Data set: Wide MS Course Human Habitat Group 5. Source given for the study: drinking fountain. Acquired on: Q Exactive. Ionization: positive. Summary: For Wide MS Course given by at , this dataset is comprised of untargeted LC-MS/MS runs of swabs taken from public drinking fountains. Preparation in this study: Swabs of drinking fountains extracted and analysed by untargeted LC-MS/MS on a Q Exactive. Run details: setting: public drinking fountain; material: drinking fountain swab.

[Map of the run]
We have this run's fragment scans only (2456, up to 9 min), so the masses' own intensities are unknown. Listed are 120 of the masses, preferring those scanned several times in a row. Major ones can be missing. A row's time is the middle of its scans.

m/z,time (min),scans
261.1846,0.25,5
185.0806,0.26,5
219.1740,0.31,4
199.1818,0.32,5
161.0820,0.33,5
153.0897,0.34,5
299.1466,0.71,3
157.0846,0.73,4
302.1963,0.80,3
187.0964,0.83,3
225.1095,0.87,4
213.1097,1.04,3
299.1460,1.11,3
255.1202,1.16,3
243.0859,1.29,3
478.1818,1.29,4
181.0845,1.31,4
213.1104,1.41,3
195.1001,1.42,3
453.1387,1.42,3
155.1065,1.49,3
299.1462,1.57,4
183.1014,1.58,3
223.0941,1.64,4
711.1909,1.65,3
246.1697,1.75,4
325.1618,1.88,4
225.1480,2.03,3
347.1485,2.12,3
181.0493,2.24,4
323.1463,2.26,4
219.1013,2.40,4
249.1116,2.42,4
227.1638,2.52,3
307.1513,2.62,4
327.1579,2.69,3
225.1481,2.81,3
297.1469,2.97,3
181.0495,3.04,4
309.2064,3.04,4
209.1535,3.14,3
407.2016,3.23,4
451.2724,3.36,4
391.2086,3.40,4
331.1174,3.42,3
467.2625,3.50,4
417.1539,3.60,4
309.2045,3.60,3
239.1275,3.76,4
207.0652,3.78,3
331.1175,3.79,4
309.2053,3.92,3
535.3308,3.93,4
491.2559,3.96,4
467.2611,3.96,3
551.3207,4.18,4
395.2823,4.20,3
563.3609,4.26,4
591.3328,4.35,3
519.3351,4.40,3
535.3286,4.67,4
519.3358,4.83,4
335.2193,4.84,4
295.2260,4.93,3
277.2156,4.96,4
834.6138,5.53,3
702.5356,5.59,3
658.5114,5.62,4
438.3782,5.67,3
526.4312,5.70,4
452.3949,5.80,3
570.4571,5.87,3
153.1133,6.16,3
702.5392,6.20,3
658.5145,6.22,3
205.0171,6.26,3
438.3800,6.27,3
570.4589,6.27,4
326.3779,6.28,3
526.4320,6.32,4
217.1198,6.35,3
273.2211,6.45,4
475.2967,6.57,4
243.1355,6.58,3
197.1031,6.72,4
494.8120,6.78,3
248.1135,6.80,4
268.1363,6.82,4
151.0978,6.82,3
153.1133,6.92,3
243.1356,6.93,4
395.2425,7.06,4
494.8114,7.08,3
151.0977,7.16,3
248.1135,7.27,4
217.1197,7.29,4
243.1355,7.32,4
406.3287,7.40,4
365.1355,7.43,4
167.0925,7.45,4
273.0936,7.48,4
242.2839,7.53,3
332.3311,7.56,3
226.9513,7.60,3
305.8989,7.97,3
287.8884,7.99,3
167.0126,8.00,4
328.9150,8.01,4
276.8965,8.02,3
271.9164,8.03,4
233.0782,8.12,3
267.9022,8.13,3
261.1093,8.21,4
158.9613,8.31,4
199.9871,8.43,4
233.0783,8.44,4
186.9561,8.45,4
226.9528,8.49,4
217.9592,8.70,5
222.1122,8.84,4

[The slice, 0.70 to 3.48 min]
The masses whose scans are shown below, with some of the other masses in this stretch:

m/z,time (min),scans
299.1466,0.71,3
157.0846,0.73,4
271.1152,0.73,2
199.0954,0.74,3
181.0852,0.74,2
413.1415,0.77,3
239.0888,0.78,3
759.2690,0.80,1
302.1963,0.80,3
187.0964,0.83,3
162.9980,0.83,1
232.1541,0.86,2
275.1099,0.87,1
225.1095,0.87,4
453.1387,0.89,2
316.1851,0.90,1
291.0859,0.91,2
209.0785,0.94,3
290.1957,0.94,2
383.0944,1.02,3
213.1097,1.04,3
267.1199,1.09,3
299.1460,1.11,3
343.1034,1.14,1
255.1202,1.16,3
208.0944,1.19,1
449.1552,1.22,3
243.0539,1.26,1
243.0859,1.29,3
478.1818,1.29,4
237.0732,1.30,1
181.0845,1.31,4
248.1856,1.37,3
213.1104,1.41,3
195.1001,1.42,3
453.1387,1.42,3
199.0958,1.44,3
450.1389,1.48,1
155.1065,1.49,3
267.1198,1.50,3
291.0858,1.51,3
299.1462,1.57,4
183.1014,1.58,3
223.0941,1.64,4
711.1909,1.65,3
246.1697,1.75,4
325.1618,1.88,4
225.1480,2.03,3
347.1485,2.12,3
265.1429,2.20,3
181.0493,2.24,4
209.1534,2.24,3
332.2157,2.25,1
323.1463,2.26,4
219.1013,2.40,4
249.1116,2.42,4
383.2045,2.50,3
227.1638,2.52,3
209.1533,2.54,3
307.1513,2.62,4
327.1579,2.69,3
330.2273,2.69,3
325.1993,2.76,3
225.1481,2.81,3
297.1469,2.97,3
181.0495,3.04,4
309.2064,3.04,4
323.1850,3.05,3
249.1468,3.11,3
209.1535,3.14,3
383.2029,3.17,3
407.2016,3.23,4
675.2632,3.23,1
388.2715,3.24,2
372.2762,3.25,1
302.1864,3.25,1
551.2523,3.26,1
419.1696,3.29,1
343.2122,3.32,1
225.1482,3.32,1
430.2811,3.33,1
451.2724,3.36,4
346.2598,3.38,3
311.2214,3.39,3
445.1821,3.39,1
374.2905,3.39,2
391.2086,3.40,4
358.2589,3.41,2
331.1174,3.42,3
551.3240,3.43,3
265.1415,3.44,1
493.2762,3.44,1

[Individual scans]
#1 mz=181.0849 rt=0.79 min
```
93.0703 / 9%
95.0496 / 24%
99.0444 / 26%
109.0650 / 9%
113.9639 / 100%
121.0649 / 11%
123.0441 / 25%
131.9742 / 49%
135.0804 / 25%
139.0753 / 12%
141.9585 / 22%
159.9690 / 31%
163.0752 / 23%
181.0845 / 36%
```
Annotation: Tentative composition C10H13O3+. Some main peaks are unassigned, so the spectrum may be mixed.

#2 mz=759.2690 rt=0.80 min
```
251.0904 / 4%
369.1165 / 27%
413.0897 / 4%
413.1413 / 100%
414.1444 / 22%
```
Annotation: Ranked ion formulas (unconfirmed): C28H48N4O18P+, score 0.48.

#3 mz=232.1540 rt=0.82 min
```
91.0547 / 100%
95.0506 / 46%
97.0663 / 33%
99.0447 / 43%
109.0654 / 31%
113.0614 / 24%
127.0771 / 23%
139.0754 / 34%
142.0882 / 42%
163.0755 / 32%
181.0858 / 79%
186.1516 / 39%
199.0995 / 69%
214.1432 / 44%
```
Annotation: Composition C11H22NO4+; not identified further. This scan alone may not settle the call. Some main peaks are unassigned, so the spectrum may be mixed.

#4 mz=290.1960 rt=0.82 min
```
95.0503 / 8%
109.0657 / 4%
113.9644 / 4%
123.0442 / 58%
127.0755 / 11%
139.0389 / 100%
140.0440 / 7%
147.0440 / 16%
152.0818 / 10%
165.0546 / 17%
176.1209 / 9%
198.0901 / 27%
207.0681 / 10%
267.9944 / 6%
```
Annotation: Fragments with one fitting formula: 152.0818 C7H10N3O+, 127.0755 C7H11O2+.

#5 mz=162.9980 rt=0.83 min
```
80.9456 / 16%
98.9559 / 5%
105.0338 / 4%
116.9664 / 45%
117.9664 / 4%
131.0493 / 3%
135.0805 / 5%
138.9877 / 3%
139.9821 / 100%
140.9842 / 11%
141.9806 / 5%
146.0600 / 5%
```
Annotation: Likely inorganic or metal-containing ion. Confidence 0.80.

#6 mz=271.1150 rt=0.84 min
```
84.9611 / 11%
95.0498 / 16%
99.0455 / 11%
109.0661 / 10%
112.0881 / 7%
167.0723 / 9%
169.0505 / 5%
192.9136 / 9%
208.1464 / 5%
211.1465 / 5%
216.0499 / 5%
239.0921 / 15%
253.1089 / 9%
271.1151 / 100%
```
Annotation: Likely inorganic or metal-containing ion. This scan alone may not settle the call. Confidence 0.78.

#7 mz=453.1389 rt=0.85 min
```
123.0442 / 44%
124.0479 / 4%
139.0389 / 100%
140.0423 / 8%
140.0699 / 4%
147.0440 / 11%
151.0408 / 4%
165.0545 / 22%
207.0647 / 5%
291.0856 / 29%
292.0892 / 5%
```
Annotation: [M+H]+ of C21H24O11; a weak lead is Catechin 7-O-glucopyranoside, OCC1OC(Oc2cc(O)c3c(c2)OC(c2ccc(O)c(O)c2)C(O)C3)C(O)C(O)C1O or something close to it. Confidence 0.50. Class: Flavonoids.
Peak assignments:
  291.0856 = C15H15O6+
  207.0647 = C11H11O4+
  165.0545 = C9H9O3+
  147.0440 = C9H7O2+
  139.0389 = C7H7O3+
  123.0442 = C7H7O2+

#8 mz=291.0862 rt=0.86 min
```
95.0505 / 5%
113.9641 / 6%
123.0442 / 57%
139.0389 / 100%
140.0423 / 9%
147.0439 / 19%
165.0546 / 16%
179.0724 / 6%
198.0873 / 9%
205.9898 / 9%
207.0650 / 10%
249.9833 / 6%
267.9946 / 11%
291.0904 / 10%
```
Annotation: Tentatively epicatechin, Oc1cc(O)c2c(c1)OC(c1ccc(O)c(O)c1)C(O)C2 (C15H14O6, [M+H]+). Confidence 0.65. Class: Flavonoids.
Peak assignments:
  207.0650 = C11H11O4+ (C4H4O2 lost)
  165.0546 = C9H9O3+
  147.0439 = C9H7O2+
  139.0389 = C7H7O3+
  123.0442 = C7H7O2+
Chance of each structure for C15H14O6 [M+H]+:
  epicatechin, Oc1cc(O)c2c(c1)OC(c1ccc(O)c(O)c1)C(O)C2: 65%
  Oc1cc(O)c(CC2OC2c2ccc(O)c(O)c2)c(O)c1: 3%
  something else: 32%

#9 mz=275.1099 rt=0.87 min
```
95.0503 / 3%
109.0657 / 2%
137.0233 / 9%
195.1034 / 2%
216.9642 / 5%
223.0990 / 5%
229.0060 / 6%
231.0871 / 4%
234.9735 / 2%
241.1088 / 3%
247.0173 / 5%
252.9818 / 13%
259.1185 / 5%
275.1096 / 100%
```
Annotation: Tentative composition C10H20NaO7+. This scan alone may not settle the call.

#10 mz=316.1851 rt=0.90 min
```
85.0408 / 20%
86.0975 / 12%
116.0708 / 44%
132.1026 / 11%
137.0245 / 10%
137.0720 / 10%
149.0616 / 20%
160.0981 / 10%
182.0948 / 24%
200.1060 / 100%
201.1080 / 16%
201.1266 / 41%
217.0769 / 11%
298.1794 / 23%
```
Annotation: Fragments with one fitting formula: 132.1026 C6H14NO2+, 116.0708 C5H10NO2+.

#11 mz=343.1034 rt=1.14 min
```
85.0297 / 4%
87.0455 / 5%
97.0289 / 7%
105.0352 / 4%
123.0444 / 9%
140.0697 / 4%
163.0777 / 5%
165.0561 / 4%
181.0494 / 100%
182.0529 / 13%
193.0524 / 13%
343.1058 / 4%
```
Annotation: Tentative composition C15H19O9+. This scan alone may not settle the call. Confidence 0.87.
Peak assignments:
  343.1058 = precursor
  181.0494 = C9H9O4+
  123.0444 = C7H7O2+
  97.0289 = C5H5O2+
Chance of each structure for C15H20O10 [M+H-H2O]+:
  COc1cc(C(=O)OCC2OC(O)C(O)C(O)C2O)cc(OC)c1O: 27%
  Benzoic acid + 1O, 2MeO, O-Hex, COc1cc(C(=O)OC2OC(CO)C(O)C(O)C2O)cc(OC)c1O: 14%
  Glucosyringic acid, COc1cc(C(=O)O)cc(OC)c1OC1OC(CO)C(O)C(O)C1O: 5%
  something else: 54%

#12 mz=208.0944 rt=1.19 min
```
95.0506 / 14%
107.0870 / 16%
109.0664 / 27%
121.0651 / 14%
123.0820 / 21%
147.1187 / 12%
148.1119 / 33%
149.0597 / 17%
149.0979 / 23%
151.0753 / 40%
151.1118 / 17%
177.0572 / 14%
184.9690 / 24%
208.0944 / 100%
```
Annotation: Composition C9H15NNaO3+; not identified further. Another ion of the same compound would help confirm this.

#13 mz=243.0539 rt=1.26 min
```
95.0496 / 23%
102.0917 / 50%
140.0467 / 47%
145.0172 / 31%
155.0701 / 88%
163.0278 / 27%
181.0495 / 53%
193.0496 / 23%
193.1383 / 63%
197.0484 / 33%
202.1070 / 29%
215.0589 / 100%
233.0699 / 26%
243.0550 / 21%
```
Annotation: Mass differences fit CO to 215.0589, CH2O2 to 197.0484. Fragments with one fitting formula: 155.0701 C8H11O3+, 95.0496 C6H7O+.

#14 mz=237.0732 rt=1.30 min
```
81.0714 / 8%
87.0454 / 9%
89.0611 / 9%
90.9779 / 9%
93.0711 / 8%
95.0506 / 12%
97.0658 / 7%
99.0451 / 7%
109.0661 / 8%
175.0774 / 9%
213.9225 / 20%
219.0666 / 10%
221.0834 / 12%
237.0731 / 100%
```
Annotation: Tentative composition C10H14NaO5+.

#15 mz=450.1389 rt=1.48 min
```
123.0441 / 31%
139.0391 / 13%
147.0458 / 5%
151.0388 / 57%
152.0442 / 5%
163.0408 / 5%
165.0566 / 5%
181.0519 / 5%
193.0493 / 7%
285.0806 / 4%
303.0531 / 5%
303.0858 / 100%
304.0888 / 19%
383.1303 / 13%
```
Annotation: Tentative composition C21H24NO10+. Confidence 0.52.
Peak assignments:
  303.0858 = C16H15O6+
  285.0806 = C9H17O10+
  193.0493 = C10H9O4+
  151.0388 = C8H7O3+
  139.0391 = C7H7O3+
  123.0441 = C7H7O2+

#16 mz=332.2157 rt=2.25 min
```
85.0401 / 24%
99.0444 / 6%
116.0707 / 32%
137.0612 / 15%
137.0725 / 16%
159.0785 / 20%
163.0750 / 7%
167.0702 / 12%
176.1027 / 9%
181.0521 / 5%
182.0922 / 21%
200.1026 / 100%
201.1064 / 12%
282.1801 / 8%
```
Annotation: Fragments with one fitting formula: 116.0707 C5H10NO2+, 99.0444 C5H7O2+, 85.0401 C3H5N2O+.

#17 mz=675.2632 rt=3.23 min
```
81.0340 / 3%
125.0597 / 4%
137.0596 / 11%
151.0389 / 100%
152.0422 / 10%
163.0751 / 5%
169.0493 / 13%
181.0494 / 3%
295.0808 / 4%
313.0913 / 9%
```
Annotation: [M+H]+ of C34H42O14; a weak lead is COc1cc(CC(CO)C(CO)Cc2ccc(OC3OC(COC(=O)c4ccc(O)c(OC)c4)C(O)C(O)C3O)c(OC)c2)ccc1O or something close to it. Confidence 0.52.
Peak assignments:
  313.0913 = C14H17O8+
  295.0808 = C14H15O7+
  169.0493 = C8H9O4+
  163.0751 = C10H11O2+
  151.0389 = C8H7O3+
  137.0596 = C8H9O2+
Chance of each structure for C34H42O14 [M+H]+:
  COc1cc(CC(CO)C(CO)Cc2ccc(OC3OC(COC(=O)c4ccc(O)c(OC)c4)C(O)C(O)C3O)c(OC)c2)ccc1O: 41%
  something else: 59%

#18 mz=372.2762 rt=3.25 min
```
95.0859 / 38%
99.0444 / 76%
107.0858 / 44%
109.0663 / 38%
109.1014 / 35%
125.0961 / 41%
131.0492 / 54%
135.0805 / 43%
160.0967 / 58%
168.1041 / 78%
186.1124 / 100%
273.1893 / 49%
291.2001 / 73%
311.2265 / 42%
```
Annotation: Fragments with one fitting formula: 160.0967 C7H14NO3+, 109.1014 C8H13+, 107.0858 C8H11+, 99.0444 C5H7O2+, 95.0859 C7H11+.

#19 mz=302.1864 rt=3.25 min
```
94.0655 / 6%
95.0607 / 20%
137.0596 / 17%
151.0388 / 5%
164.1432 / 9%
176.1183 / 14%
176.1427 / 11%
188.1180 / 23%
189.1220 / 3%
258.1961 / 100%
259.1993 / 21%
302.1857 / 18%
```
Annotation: Mass differences fit CO2 to 258.1961. Ranked ion formulas (unconfirmed): C17H24N3O2+, score 0.68. If right, neutral C17H23N3O2, [M+H]+. Under C17H24N3O2+: assigned ions: 258.1961 C16H24N3+, 188.1180 C11H14N3+, 176.1427 C12H18N+, 176.1183 C10H14N3+, 164.1432 C11H18N+, 137.0596 C8H9O2+, 95.0607 C5H7N2+, 94.0655 C6H8N+.

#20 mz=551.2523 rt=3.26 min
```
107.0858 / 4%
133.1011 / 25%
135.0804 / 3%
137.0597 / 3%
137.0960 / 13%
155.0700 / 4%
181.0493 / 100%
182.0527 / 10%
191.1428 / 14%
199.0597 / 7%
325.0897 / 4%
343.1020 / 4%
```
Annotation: Fragments with one fitting formula: 137.0960 C9H13O+, 133.1011 C10H13+.

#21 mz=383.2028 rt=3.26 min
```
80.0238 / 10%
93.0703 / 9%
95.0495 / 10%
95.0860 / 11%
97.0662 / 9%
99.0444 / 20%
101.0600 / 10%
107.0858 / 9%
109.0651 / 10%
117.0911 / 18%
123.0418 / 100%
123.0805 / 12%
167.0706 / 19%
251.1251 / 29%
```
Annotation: Fragments with one fitting formula: 167.0706 C9H11O3+, 117.0911 C6H13O2+, 109.0651 C7H9O+, 107.0858 C8H11+, 101.0600 C5H9O2+, 99.0444 C5H7O2+, 95.0860 C7H11+, 95.0495 C6H7O+, 93.0703 C7H9+, 80.0238 C3H2N3+. Ranked ion formulas (unconfirmed): C16H27N6O5+, score 0.23; C18H32NaO7+, score 0.17.

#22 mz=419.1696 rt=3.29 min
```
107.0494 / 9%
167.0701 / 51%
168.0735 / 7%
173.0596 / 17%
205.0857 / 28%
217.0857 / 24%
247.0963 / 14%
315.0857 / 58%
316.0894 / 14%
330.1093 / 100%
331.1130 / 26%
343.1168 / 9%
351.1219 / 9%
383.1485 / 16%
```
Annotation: [M+H]+ of C22H26O8; probably syringaresinol, COc1cc(C2OCC3C(c4cc(OC)c(O)c(OC)c4)OCC23)cc(OC)c1O or a near isomer. Confidence 0.80.
Peak assignments:
  383.1485 = C22H23O6+ (2 H2O lost)
  351.1219 = C21H19O5+
  343.1168 = C19H19O6+ (C3H8O2 lost)
  330.1093 = C18H18O6+•
  315.0857 = C17H15O6+
  247.0963 = C14H15O4+
  217.0857 = C13H13O3+
  205.0857 = C12H13O3+
  173.0596 = C11H9O2+
  167.0701 = C9H11O3+
  107.0494 = C7H7O+
Chance of each structure for C22H26O8 [M+H]+:
  syringaresinol, COc1cc(C2OCC3C(c4cc(OC)c(O)c(OC)c4)OCC23)cc(OC)c1O: 33%
  something else: 67%

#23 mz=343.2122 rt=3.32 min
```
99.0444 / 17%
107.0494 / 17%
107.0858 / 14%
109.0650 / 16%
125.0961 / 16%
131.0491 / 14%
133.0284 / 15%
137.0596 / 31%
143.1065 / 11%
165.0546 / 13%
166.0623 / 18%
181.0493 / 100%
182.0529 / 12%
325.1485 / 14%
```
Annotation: Tentative composition C18H31O6+. Another ion of the same compound would help confirm this. Confidence 0.69.
Peak assignments:
  181.0493 = C9H9O4+
  166.0623 = C9H10O3+•
  165.0546 = C9H9O3+
  143.1065 = C8H15O2+
  137.0596 = C8H9O2+
  133.0284 = C8H5O2+
  131.0491 = C9H7O+
  109.0650 = C7H9O+
  107.0858 = C8H11+
  107.0494 = C7H7O+
  99.0444 = C5H7O2+

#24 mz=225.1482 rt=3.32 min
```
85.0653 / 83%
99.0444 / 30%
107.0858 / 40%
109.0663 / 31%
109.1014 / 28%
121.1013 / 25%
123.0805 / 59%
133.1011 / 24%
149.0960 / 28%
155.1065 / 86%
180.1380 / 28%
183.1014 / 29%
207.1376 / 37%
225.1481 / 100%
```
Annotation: Ion C13H21O3+, likely [M+H]+ of C13H20O3; structure open. Confidence 0.80.
Peak assignments:
  225.1481 = precursor
  207.1376 = C13H19O2+ (H2O lost)
  183.1014 = C10H15O3+ (C3H6 lost)
  155.1065 = C9H15O2+ (C4H6O lost)
  149.0960 = C10H13O+ (C3H8O2 lost)
  133.1011 = C10H13+ (C3H8O3 lost)
  109.1014 = C8H13+
  107.0858 = C8H11+
  99.0444 = C5H7O2+
  85.0653 = C5H9O+

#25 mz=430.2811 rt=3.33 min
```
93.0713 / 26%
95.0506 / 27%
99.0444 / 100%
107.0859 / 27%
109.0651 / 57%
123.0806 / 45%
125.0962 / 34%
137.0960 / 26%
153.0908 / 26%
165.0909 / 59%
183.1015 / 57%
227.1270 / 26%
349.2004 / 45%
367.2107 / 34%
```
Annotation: Tentative composition C22H40NO7+. This scan alone may not settle the call. Confidence 0.81.
Peak assignments:
  367.2107 = C20H31O6+
  349.2004 = C20H29O5+
  227.1270 = C12H19O4+
  183.1015 = C10H15O3+
  165.0909 = C10H13O2+
  153.0908 = C9H13O2+
  137.0960 = C9H13O+
  109.0651 = C7H9O+
  107.0859 = C8H11+
  99.0444 = C5H7O2+

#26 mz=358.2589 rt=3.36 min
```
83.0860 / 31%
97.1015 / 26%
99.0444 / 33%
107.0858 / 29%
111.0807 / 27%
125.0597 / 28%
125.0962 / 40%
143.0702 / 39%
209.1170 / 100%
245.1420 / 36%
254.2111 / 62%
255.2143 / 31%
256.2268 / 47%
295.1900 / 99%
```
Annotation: Tentative composition C19H36NO5+. Confidence 0.81.
Peak assignments:
  295.1900 = C17H27O4+
  256.2268 = C15H30NO2+
  254.2111 = C15H28NO2+
  143.0702 = C7H11O3+
  125.0597 = C7H9O2+
  111.0807 = C7H11O+
  107.0858 = C8H11+
  99.0444 = C5H7O2+
  97.1015 = C7H13+
  83.0860 = C6H11+

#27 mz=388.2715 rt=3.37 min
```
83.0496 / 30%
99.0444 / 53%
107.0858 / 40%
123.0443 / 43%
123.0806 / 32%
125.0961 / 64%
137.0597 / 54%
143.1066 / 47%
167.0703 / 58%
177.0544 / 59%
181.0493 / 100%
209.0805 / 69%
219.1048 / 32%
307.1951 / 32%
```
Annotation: Fragments with one fitting formula: 143.1066 C8H15O2+, 123.0443 C7H7O2+, 107.0858 C8H11+, 99.0444 C5H7O2+, 83.0496 C5H7O+.

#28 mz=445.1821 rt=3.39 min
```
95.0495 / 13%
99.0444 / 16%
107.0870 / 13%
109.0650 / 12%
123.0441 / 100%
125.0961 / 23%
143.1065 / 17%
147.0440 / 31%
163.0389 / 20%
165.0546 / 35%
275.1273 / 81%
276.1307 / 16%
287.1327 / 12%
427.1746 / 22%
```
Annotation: Fragments with one fitting formula: 143.1065 C8H15O2+, 123.0441 C7H7O2+, 109.0650 C7H9O+, 99.0444 C5H7O2+, 95.0495 C6H7O+.

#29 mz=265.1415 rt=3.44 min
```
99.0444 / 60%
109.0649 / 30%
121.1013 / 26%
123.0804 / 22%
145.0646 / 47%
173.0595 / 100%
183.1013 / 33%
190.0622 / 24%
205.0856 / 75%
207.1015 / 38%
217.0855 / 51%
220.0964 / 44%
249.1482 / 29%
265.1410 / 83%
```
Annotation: Fragments with one fitting formula: 109.0649 C7H9O+, 99.0444 C5H7O2+.

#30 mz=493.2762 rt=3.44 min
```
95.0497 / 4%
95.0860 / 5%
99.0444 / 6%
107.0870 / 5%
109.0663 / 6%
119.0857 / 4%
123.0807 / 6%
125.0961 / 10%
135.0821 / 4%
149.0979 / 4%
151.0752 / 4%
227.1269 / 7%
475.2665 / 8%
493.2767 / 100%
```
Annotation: Ion C25H42NaO8+, likely [M+Na]+ of C25H42O8; structure open. This scan alone may not settle the call. Confidence 0.70.
Peak assignments:
  493.2767 = precursor
  475.2665 = C25H40NaO7+ (H2O lost)
  227.1269 = C12H19O4+
  151.0752 = C9H11O2+
  119.0857 = C9H11+
  99.0444 = C5H7O2+
  95.0860 = C7H11+
  95.0497 = C6H7O+
Chance of each structure for C25H42O8 [M+Na]+:
  ciguatoxin IJKLM ring fragment, CC1CC(CO)C(O)OC2CC3OC4C(C)C(C)C5(CCCO5)OC4C(O)C(C)C3OC2C1: 15%
  COC1C(C)OC(C)(CC(C)C=CC=C(C)C2OC(CC(=O)O)CC(O)C2(C)O)C(O)C1C: 4%
  something else: 81%

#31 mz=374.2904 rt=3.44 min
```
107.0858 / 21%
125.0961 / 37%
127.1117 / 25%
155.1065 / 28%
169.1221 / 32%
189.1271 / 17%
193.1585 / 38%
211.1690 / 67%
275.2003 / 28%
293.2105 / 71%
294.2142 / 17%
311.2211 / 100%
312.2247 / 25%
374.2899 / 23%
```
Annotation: Tentative composition C20H40NO5+. This spectrum alone may not be enough to confirm it. Confidence 0.57.
Peak assignments:
  374.2899 = precursor
  311.2211 = C18H31O4+
  293.2105 = C18H29O3+
  275.2003 = C18H27O2+
  211.1690 = C13H23O2+
  193.1585 = C13H21O+
  189.1271 = C13H17O+
  169.1221 = C10H17O2+
  155.1065 = C9H15O2+
  127.1117 = C8H15O+
  107.0858 = C8H11+

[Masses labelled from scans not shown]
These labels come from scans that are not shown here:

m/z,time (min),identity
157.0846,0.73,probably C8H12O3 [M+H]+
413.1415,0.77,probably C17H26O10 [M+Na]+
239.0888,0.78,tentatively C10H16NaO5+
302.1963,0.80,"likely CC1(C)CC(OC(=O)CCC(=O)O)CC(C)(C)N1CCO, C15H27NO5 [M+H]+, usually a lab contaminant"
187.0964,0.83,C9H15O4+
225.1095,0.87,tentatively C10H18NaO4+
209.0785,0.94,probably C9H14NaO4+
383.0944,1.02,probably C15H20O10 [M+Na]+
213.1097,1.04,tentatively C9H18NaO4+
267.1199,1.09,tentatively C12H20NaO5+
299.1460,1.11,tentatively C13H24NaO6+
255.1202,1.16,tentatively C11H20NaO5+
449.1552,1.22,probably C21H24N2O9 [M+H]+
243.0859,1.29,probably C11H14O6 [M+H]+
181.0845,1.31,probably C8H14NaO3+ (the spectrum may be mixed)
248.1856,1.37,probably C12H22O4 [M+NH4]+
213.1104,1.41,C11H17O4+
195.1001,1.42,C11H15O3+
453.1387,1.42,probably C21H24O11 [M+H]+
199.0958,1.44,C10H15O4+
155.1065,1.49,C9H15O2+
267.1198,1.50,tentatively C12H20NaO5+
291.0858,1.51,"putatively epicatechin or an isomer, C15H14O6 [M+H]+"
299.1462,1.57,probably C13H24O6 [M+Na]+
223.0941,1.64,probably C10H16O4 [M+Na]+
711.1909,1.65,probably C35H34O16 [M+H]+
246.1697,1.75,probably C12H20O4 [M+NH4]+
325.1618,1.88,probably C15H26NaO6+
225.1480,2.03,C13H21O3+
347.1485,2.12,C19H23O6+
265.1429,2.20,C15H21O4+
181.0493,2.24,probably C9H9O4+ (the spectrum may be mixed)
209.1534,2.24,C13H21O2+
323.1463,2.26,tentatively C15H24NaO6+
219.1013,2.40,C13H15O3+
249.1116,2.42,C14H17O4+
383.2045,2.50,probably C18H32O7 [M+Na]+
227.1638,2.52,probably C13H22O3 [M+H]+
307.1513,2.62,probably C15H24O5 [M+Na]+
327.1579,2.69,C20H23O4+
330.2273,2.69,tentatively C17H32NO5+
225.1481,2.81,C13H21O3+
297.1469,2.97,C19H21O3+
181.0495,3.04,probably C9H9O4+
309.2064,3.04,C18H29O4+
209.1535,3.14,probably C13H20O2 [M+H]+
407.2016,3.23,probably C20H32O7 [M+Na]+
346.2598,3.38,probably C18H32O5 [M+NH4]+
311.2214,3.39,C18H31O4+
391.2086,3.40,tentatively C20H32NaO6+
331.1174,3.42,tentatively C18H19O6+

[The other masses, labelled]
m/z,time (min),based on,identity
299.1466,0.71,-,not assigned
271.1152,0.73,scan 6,probably an inorganic or metal-containing ion
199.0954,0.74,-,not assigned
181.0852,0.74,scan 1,tentatively C10H13O3+ (the spectrum may be mixed)
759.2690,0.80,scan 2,not assigned
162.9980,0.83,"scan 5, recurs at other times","probably an inorganic or metal-containing ion (perhaps background, or a peak's tail)"
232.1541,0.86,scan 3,probably C11H22NO4+ (the spectrum may be mixed)
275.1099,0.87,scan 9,tentatively C10H20NaO7+
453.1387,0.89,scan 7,"tentatively Catechin 7-O-glucopyranoside or an isomer, C21H24O11 [M+H]+"
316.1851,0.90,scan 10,not assigned
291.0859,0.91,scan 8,"tentatively epicatechin, C15H14O6 [M+H]+"
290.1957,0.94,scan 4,not assigned
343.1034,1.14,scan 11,tentatively C15H19O9+
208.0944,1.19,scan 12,probably C9H15NNaO3+
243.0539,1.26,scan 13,not assigned
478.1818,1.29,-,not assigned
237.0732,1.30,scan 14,tentatively C10H14NaO5+
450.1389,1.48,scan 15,tentatively C21H24NO10+
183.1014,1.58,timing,probably [M+H-H2O]+ of the molecule that gives 223.0941 (C10H16O4)
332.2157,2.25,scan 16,not assigned
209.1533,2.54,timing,probably [M+H-H2O]+ of the molecule that gives 227.1638 (C13H22O3)
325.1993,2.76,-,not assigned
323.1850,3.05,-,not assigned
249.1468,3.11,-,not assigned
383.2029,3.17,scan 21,not assigned
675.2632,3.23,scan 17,"tentatively COc1cc(CC(CO)C(CO)Cc2ccc(OC3OC(COC(=O)c4ccc(O)c(OC)c4)C(O)C(O)C3O)c(OC)c2)ccc1O or an isomer, C34H42O14 [M+H]+"
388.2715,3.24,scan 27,not assigned
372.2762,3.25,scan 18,not assigned
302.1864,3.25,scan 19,not assigned
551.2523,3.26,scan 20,not assigned
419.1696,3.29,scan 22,"likely syringaresinol or an isomer, C22H26O8 [M+H]+"
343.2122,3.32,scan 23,tentatively C18H31O6+
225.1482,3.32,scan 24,probably C13H20O3 [M+H]+
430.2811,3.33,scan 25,tentatively C22H40NO7+
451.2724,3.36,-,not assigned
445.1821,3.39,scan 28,not assigned
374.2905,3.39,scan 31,tentatively C20H40NO5+
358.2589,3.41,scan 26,tentatively C19H36NO5+
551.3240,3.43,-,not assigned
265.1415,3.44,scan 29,not assigned
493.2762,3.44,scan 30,probably C25H42O8 [M+Na]+

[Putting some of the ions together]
- At 1.64 min, 2 masses probably come from one molecule, C10H16O4: 223.0941 [M+Na]+ and 183.1014 [M+H-H2O]+.
- At 2.52 min, 2 masses probably come from one molecule, C13H22O3: 227.1638 [M+H]+ and 209.1533 [M+H-H2O]+.